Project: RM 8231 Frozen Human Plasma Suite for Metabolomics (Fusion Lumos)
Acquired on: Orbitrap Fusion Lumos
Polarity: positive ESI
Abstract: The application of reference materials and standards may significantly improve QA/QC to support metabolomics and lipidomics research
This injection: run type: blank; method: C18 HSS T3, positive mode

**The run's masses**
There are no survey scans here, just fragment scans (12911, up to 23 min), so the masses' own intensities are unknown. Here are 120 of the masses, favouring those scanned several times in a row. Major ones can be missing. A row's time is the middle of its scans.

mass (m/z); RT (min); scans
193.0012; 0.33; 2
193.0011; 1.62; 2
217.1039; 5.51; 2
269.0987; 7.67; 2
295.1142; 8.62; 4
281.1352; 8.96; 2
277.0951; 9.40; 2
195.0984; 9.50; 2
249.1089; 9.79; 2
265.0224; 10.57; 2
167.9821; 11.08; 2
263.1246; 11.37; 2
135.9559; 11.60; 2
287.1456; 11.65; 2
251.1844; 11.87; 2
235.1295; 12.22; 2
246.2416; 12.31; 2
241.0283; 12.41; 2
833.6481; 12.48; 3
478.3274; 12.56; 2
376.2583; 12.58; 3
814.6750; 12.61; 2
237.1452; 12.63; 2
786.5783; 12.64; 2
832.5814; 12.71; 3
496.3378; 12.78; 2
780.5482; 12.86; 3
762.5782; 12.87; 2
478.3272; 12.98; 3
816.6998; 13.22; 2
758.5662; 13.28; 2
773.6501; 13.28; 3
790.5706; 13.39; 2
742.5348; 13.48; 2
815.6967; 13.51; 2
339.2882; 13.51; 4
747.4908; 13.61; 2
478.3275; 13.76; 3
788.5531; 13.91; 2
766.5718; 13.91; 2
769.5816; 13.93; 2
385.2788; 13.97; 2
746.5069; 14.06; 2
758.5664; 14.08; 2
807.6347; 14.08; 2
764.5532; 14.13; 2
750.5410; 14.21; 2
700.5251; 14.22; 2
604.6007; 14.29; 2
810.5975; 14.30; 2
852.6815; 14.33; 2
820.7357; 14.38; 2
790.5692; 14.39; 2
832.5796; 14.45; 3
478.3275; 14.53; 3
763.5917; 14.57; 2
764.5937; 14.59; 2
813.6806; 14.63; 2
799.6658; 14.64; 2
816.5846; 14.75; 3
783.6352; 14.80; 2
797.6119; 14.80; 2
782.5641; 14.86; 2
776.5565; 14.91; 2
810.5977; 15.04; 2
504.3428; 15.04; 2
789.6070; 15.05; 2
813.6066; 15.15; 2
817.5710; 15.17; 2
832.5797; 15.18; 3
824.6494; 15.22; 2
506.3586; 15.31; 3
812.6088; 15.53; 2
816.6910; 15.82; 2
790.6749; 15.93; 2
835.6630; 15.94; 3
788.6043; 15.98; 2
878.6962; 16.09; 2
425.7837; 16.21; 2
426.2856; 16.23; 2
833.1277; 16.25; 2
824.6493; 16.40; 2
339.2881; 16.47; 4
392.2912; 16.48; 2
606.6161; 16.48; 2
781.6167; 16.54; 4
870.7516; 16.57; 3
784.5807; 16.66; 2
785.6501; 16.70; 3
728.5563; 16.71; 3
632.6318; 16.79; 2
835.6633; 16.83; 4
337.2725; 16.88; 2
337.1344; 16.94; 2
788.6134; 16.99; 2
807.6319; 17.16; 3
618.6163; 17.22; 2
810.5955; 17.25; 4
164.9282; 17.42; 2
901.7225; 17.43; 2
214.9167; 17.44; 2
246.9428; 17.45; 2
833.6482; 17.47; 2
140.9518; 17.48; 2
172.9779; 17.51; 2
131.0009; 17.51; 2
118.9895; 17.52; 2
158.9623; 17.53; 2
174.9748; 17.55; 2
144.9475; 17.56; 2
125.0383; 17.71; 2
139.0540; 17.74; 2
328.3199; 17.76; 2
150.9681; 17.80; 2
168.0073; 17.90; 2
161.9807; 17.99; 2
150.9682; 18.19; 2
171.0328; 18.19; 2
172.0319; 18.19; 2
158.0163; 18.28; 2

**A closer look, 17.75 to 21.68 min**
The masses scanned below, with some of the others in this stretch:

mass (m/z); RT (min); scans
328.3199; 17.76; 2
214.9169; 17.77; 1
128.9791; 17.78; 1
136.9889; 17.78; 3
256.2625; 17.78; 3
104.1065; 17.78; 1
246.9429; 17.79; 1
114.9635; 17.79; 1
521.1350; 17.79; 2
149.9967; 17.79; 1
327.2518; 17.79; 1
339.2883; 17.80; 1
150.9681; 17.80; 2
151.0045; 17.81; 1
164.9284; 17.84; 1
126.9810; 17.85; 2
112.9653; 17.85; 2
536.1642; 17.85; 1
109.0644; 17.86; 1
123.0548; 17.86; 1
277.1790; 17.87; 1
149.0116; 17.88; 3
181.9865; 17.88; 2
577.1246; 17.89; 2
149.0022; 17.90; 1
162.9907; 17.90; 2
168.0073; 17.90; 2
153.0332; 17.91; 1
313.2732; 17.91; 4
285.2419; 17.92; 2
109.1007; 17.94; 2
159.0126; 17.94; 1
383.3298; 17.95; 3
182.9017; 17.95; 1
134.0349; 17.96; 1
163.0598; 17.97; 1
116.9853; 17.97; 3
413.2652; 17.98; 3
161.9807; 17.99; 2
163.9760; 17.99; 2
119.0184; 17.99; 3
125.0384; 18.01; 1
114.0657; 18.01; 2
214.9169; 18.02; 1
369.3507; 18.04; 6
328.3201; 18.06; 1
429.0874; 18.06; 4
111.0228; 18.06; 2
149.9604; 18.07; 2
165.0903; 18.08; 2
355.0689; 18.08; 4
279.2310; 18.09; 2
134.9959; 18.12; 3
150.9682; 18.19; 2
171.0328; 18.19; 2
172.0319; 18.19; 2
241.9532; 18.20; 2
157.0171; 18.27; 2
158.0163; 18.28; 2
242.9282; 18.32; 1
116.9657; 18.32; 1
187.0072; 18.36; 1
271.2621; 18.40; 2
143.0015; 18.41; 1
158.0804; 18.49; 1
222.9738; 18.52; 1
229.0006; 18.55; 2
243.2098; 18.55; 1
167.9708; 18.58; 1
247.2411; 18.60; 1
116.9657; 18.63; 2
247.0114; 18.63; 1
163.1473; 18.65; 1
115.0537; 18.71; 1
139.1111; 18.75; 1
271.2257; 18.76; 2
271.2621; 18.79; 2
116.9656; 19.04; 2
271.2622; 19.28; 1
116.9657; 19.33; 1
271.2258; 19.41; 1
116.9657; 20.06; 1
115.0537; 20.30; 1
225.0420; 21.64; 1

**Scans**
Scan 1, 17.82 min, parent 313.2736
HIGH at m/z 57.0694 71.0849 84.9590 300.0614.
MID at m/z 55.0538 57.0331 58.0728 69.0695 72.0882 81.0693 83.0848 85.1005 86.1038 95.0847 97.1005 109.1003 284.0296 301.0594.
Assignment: The ion is C19H37O3+.
Annotated peaks:
- 109.1003 C8H13+
- 97.1005 C7H13+
- 95.0847 C7H11+
- 85.1005 C6H13+
- 83.0848 C6H11+
- 81.0693 C6H9+
- 71.0849 C5H11+
- 69.0695 C5H9+
- 57.0694 C4H9+
- 57.0331 C3H5O+
- 55.0538 C4H7+

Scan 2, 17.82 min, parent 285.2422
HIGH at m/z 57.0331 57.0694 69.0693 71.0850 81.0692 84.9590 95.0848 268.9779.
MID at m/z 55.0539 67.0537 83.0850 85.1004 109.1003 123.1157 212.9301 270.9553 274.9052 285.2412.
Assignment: The ion is C17H33O3+.
Annotated peaks:
- 285.2412 C17H33O3+ precursor
- 123.1157 C9H15+
- 109.1003 C8H13+
- 95.0848 C7H11+
- 85.1004 C6H13+
- 83.0850 C6H11+
- 81.0692 C6H9+
- 71.0850 C5H11+
- 69.0693 C5H9+
- 67.0537 C5H7+
- 57.0694 C4H9+
- 57.0331 C3H5O+
- 55.0539 C4H7+

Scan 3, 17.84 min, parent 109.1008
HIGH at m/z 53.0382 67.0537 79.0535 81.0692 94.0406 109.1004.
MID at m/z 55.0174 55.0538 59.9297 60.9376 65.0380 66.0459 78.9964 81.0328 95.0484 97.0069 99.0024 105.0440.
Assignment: The ion is C8H13+.
Annotated peaks:
- 109.1004 C8H13+ precursor
- 81.0692 C6H9+ (loss of C2H4)
- 79.0535 C6H7+ (loss of C2H6)
- 67.0537 C5H7+ (loss of C3H6)
- 65.0380 C5H5+ (loss of C3H8)
- 55.0538 C4H7+ (loss of C4H6)
- 53.0382 C4H5+ (loss of C4H8)

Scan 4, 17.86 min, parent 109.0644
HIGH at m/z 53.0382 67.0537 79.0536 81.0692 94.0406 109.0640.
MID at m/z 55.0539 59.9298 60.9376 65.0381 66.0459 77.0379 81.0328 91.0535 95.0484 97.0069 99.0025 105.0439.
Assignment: Ion C7H9O+, likely [M+H]+ of C7H8O; structure open.
Annotated peaks:
- 109.0640 C7H9O+ precursor
- 95.0484 C6H7O+ (loss of CH2)
- 94.0406 C6H6O+•
- 91.0535 C7H7+ (loss of H2O)
- 81.0692 C6H9+ (loss of CO)
- 81.0328 C5H5O+ (loss of C2H4)
- 79.0536 C6H7+ (loss of CH2O)
- 77.0379 C6H5+ (loss of CH4O)
- 67.0537 C5H7+ (loss of C2H2O)
- 65.0381 C5H5+ (loss of C2H4O)
- 55.0539 C4H7+ (loss of C3H2O)
- 53.0382 C4H5+ (loss of C3H4O)

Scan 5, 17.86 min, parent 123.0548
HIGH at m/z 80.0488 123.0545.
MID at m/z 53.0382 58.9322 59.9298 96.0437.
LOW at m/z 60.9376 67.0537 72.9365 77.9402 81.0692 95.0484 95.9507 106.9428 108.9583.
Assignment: Nicotinamide, NC(=O)c1cccnc1; C6H6N2O, [M+H]+. No standard was run. Class: Pyridines and derivatives.
Possible structures for C6H6N2O [M+H]+ (probability):
- Nicotinamide, NC(=O)c1cccnc1 95%
- other 5%
Annotated peaks:
- 123.0545 C6H7N2O+ precursor
- 96.0437 C5H6NO+ (loss of HCN)
- 80.0488 C5H6N+ (loss of HNCO)
- 67.0537 C5H7+ (loss of CN2O)
- 53.0382 C4H5+ (loss of C2H2N2O)

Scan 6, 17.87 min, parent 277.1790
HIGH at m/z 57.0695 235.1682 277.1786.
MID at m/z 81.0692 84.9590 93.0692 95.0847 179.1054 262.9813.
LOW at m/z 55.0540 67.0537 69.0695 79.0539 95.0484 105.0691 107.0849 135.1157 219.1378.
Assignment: The ion is C17H25O3+.
Annotated peaks:
- 277.1786 C17H25O3+ precursor
- 235.1682 C15H23O2+ (loss of C2H2O)
- 179.1054 C11H15O2+ (loss of C6H10O)
- 135.1157 C10H15+
- 107.0849 C8H11+
- 105.0691 C8H9+
- 95.0847 C7H11+
- 95.0484 C6H7O+
- 93.0692 C7H9+
- 81.0692 C6H9+
- 79.0539 C6H7+
- 69.0695 C5H9+
- 67.0537 C5H7+
- 57.0695 C4H9+
- 55.0540 C4H7+

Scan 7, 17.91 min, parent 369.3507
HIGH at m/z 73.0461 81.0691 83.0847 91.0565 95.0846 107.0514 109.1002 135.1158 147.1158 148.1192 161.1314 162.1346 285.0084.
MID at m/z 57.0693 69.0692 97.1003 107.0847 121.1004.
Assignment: The ion is C27H45+. Class: Steroids and steroid derivatives. A better scan would help confirm this.
Annotated peaks:
- 161.1314 C12H17+
- 147.1158 C11H15+
- 135.1158 C10H15+
- 121.1004 C9H13+
- 109.1002 C8H13+
- 107.0847 C8H11+
- 97.1003 C7H13+
- 95.0846 C7H11+
- 83.0847 C6H11+
- 81.0691 C6H9+
- 69.0692 C5H9+
- 57.0693 C4H9+

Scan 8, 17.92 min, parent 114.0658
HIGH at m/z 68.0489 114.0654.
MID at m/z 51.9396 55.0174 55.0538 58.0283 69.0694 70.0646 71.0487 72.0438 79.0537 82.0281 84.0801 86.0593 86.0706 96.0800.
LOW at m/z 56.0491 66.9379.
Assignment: Ion C4H8N3O+, likely [M+H]+ of C4H7N3O; structure open.

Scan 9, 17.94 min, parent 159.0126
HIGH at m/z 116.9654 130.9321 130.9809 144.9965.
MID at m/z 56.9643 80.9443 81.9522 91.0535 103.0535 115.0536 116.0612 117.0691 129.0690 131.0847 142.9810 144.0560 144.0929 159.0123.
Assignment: Reads as inorganic or metal-containing ion. A better scan would help confirm this.

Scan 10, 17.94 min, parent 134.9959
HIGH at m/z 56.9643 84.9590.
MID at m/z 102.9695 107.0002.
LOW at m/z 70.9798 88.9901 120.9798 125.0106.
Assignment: Reads as calcium adduct ion (CaC2H7O4+).

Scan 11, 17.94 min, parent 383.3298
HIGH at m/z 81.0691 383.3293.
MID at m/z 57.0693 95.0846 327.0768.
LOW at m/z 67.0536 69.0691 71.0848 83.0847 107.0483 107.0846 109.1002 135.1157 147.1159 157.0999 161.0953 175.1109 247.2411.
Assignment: Tentatively 3,5-cholestadien-7-one, CC(C)CCCC(C)C1CCC2C3C(=O)C=C4C=CCCC4(C)C3CCC12C or a related isomer (C27H42O, [M+H]+). Class: Steroids and steroid derivatives.
Possible structures for C27H42O [M+H]+ (probability):
- 3,5-cholestadien-7-one, CC(C)CCCC(C)C1CCC2C3C(=O)C=C4C=CCCC4(C)C3CCC12C 41%
- CC(C)CCCC(C)C1CCC2C3=CC=C4CC(=O)CCC4(C)C3CCC21C 20%
- CC(C)CCCC(C)C1CCC2C3=CC(=O)C4CC=CCC4(C)C3CCC21C 6%
- other 33%
Annotated peaks:
- 383.3293 C27H43O+ precursor
- 247.2411 C18H31+
- 175.1109 C12H15O+
- 161.0953 C11H13O+
- 157.0999 C12H13+
- 147.1159 C11H15+
- 135.1157 C10H15+
- 109.1002 C8H13+
- 107.0846 C8H11+
- 107.0483 C7H7O+
- 95.0846 C7H11+
- 83.0847 C6H11+
- 81.0691 C6H9+
- 71.0848 C5H11+
- 69.0691 C5H9+
- 67.0536 C5H7+
- 57.0693 C4H9+

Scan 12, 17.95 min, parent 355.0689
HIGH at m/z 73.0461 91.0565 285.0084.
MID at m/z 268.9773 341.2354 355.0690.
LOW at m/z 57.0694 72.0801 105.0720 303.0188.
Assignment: Reads as siloxane background ion.

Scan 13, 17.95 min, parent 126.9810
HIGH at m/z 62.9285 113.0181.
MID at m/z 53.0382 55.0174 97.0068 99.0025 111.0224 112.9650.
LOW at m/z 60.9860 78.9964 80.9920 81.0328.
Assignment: Reads as copper adduct ion (CuC2H8O2+).

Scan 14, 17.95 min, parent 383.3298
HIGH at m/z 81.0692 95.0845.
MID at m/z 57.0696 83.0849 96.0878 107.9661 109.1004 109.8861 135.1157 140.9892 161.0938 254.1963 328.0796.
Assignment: Ion C27H43O+, likely [M+H]+ of C27H42O; structure open.
Possible structures for C27H42O [M+H]+ (probability):
- 3,5-cholestadien-7-one, CC(C)CCCC(C)C1CCC2C3C(=O)C=C4C=CCCC4(C)C3CCC12C 34%
- CC(C)CCCC(C)C1CCC2C3CC=C4C(=O)C=CCC4(C)C3CCC12C 4%
- CC(C)CCCC(C)C1CCC2C3=CC=C4CC(=O)CCC4(C)C3CCC21C 4%
- CC(C)CCCC(C)C1CCC2C3C(C=O)=C4C=CCCC4(C)C3CCC12C 3%
- other 55%
Annotated peaks:
- 135.1157 C10H15+
- 109.1004 C8H13+
- 95.0845 C7H11+
- 83.0849 C6H11+
- 81.0692 C6H9+
- 57.0696 C4H9+

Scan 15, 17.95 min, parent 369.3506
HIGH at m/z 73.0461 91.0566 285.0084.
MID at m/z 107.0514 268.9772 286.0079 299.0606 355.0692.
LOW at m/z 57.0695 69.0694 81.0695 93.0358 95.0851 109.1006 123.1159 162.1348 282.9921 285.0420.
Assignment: Reads as siloxane background ion.

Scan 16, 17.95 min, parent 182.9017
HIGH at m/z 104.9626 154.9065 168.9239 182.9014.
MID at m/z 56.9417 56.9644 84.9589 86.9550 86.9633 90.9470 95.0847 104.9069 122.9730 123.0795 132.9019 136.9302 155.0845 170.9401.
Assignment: Reads as inorganic or metal-containing ion.

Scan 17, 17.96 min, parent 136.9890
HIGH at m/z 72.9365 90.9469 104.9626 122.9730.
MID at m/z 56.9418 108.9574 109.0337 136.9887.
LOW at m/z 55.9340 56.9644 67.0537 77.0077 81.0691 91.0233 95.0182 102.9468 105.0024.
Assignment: Reads as iron adduct ion (FeC2H9O3+).

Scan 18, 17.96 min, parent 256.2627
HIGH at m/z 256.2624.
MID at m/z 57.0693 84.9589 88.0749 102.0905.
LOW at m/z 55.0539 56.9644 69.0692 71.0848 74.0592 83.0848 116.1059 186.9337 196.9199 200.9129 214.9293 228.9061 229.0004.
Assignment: Likely Palmitamide, CCCCCCCCCCCCCCCC(N)=O or a close isomer (C16H33NO, [M+H]+). Class: Fatty Acyls.
Possible structures for C16H33NO [M+H]+ (probability):
- Palmitamide, CCCCCCCCCCCCCCCC(N)=O 33%
- other 67%
Annotated peaks:
- 256.2624 C16H34NO+ precursor
- 116.1059 C6H14NO+
- 102.0905 C5H12NO+
- 88.0749 C4H10NO+
- 83.0848 C6H11+
- 74.0592 C3H8NO+
- 71.0848 C5H11+
- 69.0692 C5H9+
- 57.0693 C4H9+
- 55.0539 C4H7+

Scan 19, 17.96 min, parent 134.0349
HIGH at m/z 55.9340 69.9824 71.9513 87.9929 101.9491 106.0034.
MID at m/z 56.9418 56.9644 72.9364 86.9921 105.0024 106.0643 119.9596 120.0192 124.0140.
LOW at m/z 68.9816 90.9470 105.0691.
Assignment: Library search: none. No confident formula. Mass differences fit C2H4 to 106.0034, C2H6O to 87.9929.

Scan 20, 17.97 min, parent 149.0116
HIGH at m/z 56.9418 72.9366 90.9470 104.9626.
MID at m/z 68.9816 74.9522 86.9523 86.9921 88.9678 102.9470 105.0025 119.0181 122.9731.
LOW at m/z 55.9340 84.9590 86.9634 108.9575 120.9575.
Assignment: Reads as iron adduct ion (FeCH9N4O+).

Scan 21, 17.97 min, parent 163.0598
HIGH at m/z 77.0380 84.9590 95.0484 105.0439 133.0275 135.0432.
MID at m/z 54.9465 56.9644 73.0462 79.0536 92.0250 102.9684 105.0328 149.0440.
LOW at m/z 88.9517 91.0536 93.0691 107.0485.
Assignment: Ion formula probably C6H11O5+.

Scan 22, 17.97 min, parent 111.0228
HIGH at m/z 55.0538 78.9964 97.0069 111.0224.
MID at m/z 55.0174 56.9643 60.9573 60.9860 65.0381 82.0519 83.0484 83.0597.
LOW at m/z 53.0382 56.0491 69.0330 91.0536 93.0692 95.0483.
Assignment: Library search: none. No confident formula. Mass differences fit CH4O to 78.9964.

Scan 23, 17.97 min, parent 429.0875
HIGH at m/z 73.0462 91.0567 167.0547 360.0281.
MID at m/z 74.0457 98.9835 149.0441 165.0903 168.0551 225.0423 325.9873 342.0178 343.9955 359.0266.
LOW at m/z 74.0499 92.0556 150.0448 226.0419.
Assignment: Reads as siloxane background ion. A better scan would help confirm this.

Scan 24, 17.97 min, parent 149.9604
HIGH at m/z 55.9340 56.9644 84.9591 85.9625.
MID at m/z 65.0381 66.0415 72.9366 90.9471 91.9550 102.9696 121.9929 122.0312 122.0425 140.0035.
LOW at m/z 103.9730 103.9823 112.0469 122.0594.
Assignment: Reads as iron adduct ion (FeC2H6O4+). A better scan would help confirm this.

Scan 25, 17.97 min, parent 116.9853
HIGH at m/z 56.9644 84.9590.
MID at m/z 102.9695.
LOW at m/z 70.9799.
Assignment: Reads as inorganic or metal-containing ion.

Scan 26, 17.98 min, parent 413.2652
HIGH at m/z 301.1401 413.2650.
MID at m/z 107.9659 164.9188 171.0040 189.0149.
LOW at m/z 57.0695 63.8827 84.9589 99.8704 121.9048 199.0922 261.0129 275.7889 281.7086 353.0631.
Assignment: The ion is C24H38NaO4+.

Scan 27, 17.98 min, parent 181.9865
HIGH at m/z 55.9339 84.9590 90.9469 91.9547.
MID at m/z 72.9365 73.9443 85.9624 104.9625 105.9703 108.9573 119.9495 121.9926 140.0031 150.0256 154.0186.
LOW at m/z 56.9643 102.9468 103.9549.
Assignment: Reads as iron adduct ion (FeC3H10O5+). A better scan would help confirm this.

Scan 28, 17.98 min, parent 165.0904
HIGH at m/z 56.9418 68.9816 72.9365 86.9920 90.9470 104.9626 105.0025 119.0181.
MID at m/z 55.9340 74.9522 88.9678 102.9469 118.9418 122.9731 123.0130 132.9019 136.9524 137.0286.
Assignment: Ion formula probably C10H13O2+. Some main peaks are unassigned, so the spectrum may be mixed.

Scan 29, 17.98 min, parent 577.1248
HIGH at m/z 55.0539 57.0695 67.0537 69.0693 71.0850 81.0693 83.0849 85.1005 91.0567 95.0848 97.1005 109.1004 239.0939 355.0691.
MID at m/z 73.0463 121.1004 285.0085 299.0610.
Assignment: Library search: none. No confident formula. Small ions: 121.1004 C9H13+, 109.1004 C8H13+, 97.1005 C7H13+, 95.0848 C7H11+, 85.1005 C6H13+, 83.0849 C6H11+, 81.0693 C6H9+, 71.0850 C5H11+, 69.0693 C5H9+, 67.0537 C5H7+, 57.0695 C4H9+, 55.0539 C4H7+.

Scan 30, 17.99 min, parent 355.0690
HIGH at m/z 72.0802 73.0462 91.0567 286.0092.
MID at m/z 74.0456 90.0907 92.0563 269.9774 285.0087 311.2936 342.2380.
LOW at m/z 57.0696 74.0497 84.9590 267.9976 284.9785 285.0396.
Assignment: Reads as metal adduct ion. A better scan would help confirm this.

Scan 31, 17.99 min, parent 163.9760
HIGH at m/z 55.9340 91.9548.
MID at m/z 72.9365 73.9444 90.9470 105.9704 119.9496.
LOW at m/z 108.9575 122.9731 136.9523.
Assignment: Reads as inorganic or metal-containing ion.

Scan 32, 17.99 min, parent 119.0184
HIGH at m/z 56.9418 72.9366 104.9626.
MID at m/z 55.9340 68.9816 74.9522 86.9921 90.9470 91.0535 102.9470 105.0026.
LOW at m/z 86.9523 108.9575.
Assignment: Reads as inorganic or metal-containing ion.

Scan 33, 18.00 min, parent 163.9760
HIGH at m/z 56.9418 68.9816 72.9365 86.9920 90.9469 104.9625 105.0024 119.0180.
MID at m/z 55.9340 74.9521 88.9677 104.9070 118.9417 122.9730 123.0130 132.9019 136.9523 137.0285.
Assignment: Reads as inorganic or metal-containing ion.

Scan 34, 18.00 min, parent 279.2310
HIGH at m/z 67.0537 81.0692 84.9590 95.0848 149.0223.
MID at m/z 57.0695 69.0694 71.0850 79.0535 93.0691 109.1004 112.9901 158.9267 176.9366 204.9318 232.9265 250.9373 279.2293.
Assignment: Ion formula probably C18H31O2+. Some main peaks are unassigned, so the spectrum may be mixed.

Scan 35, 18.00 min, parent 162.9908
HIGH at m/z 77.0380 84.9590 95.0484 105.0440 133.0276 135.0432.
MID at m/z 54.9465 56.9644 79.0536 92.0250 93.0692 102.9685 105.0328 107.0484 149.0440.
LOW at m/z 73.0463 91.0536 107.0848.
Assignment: Reads as calcium adduct ion (CaC3H7O5+).

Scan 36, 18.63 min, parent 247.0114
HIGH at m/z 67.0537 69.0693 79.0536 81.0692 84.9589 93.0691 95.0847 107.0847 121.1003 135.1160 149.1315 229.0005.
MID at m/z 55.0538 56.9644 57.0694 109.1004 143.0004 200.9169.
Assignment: Level 4: C10H12BrFO | [M+H]+.
Annotated peaks:
- 229.0005 C10H11BrF+ (loss of H2O)
- 121.1003 C9H13+
- 109.1004 C8H13+
- 107.0847 C8H11+
- 95.0847 C7H11+
- 93.0691 C7H9+
- 81.0692 C6H9+
- 79.0536 C6H7+
- 69.0693 C5H9+
- 67.0537 C5H7+
- 57.0694 C4H9+
- 55.0538 C4H7+

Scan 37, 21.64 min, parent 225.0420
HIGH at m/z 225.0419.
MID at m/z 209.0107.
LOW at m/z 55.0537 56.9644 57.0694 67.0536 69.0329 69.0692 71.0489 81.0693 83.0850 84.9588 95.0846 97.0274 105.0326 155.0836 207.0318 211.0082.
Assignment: Precursor ion composition C7H13O6S+; no structure assigned.
Annotated peaks:
- 225.0419 C7H13O6S+ precursor
- 209.0107 C6H9O6S+ (loss of CH4)
- 105.0326 C7H5O+
- 97.0274 C5H5O2+
- 95.0846 C7H11+
- 83.0850 C6H11+
- 81.0693 C6H9+
- 71.0489 C4H7O+
- 69.0692 C5H9+
- 69.0329 C4H5O+
- 67.0536 C5H7+
- 57.0694 C4H9+
- 55.0537 C4H7+

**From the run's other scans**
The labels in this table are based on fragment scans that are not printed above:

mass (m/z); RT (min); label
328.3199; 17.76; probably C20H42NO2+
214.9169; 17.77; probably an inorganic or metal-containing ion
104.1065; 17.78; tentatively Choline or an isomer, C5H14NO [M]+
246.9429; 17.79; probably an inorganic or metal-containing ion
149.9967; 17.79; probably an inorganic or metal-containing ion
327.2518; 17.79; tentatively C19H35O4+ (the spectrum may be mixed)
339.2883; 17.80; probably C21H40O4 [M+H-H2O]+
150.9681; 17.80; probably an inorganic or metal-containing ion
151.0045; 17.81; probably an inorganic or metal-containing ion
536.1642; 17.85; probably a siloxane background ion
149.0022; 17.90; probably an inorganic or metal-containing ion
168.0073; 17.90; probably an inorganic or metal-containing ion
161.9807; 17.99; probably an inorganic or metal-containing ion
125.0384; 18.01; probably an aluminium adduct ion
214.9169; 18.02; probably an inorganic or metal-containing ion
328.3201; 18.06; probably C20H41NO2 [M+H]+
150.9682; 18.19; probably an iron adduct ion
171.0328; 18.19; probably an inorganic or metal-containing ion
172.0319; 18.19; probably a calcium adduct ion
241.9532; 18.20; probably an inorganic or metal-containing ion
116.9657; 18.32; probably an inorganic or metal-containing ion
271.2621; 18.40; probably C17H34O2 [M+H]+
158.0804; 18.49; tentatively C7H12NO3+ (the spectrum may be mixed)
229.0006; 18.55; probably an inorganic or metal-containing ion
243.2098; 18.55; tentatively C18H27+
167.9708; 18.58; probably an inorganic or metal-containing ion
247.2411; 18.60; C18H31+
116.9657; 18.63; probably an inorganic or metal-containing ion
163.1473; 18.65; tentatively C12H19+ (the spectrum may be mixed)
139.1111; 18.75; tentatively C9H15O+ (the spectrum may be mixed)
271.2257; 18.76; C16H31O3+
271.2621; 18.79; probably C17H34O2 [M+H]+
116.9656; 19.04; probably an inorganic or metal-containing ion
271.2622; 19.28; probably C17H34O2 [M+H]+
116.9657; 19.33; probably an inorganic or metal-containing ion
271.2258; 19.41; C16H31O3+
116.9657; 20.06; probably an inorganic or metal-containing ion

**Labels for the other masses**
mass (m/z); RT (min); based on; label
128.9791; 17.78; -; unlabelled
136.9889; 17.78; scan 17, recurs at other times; probably an iron adduct ion (perhaps background, or a peak's tail)
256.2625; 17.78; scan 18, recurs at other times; likely Palmitamide or an isomer, C16H33NO [M+H]+, usually a lab contaminant (perhaps background, or a peak's tail)
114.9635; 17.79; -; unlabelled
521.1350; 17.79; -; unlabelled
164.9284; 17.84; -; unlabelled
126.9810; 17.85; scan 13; probably a copper adduct ion
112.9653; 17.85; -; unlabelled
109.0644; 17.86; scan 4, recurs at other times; probably C7H8O [M+H]+ (perhaps background, or a peak's tail)
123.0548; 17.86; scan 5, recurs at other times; Nicotinamide, C6H6N2O [M+H]+ (perhaps background, or a peak's tail)
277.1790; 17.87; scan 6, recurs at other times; C17H25O3+ (perhaps background, or a peak's tail)
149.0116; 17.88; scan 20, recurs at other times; probably an iron adduct ion (perhaps background, or a peak's tail)
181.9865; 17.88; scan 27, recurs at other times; probably an iron adduct ion (perhaps background, or a peak's tail)
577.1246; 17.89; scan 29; unlabelled
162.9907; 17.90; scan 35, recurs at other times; probably a calcium adduct ion (perhaps background, or a peak's tail)
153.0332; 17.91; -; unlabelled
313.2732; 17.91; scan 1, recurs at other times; C19H37O3+ (perhaps background, or a peak's tail)
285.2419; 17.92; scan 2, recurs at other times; C17H33O3+ (perhaps background, or a peak's tail)
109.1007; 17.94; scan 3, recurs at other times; C8H13+ (perhaps background, or a peak's tail)
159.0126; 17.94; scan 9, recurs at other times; probably an inorganic or metal-containing ion (perhaps background, or a peak's tail)
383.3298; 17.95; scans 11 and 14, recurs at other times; tentatively 3,5-cholestadien-7-one or an isomer, C27H42O [M+H]+ (perhaps background, or a peak's tail)
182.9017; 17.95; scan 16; probably an inorganic or metal-containing ion
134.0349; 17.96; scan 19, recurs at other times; unlabelled (perhaps background, or a peak's tail)
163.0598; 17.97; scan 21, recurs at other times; tentatively C6H11O5+ (perhaps background, or a peak's tail)
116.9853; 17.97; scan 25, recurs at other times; probably an inorganic or metal-containing ion (perhaps background, or a peak's tail)
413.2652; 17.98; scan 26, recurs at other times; probably C24H38NaO4+ (perhaps background, or a peak's tail)
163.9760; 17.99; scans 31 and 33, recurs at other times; probably an inorganic or metal-containing ion (perhaps background, or a peak's tail)
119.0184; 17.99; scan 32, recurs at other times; probably an inorganic or metal-containing ion (perhaps background, or a peak's tail)
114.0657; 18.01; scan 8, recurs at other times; probably C4H7N3O [M+H]+ (perhaps background, or a peak's tail)
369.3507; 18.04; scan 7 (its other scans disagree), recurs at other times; probably C27H45+ (perhaps background, or a peak's tail)
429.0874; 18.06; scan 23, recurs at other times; probably a siloxane background ion (perhaps background, or a peak's tail)
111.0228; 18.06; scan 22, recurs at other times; unlabelled (perhaps background, or a peak's tail)
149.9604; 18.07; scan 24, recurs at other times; probably an iron adduct ion (perhaps background, or a peak's tail)
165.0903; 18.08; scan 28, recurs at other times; tentatively C10H13O2+ (the spectrum may be mixed) (perhaps background, or a peak's tail)
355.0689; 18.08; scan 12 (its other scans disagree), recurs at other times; probably a siloxane background ion (perhaps background, or a peak's tail)
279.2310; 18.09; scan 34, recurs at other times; tentatively C18H31O2+ (the spectrum may be mixed) (perhaps background, or a peak's tail)
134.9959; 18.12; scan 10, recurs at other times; probably a calcium adduct ion (perhaps background, or a peak's tail)
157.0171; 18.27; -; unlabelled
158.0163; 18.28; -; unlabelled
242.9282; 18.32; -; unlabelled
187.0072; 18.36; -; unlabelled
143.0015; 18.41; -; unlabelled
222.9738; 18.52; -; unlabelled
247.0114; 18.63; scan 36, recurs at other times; probably C10H12BrFO [M+H]+ (perhaps background, or a peak's tail)
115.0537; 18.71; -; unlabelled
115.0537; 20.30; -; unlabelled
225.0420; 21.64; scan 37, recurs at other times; C7H13O6S+ (perhaps background, or a peak's tail)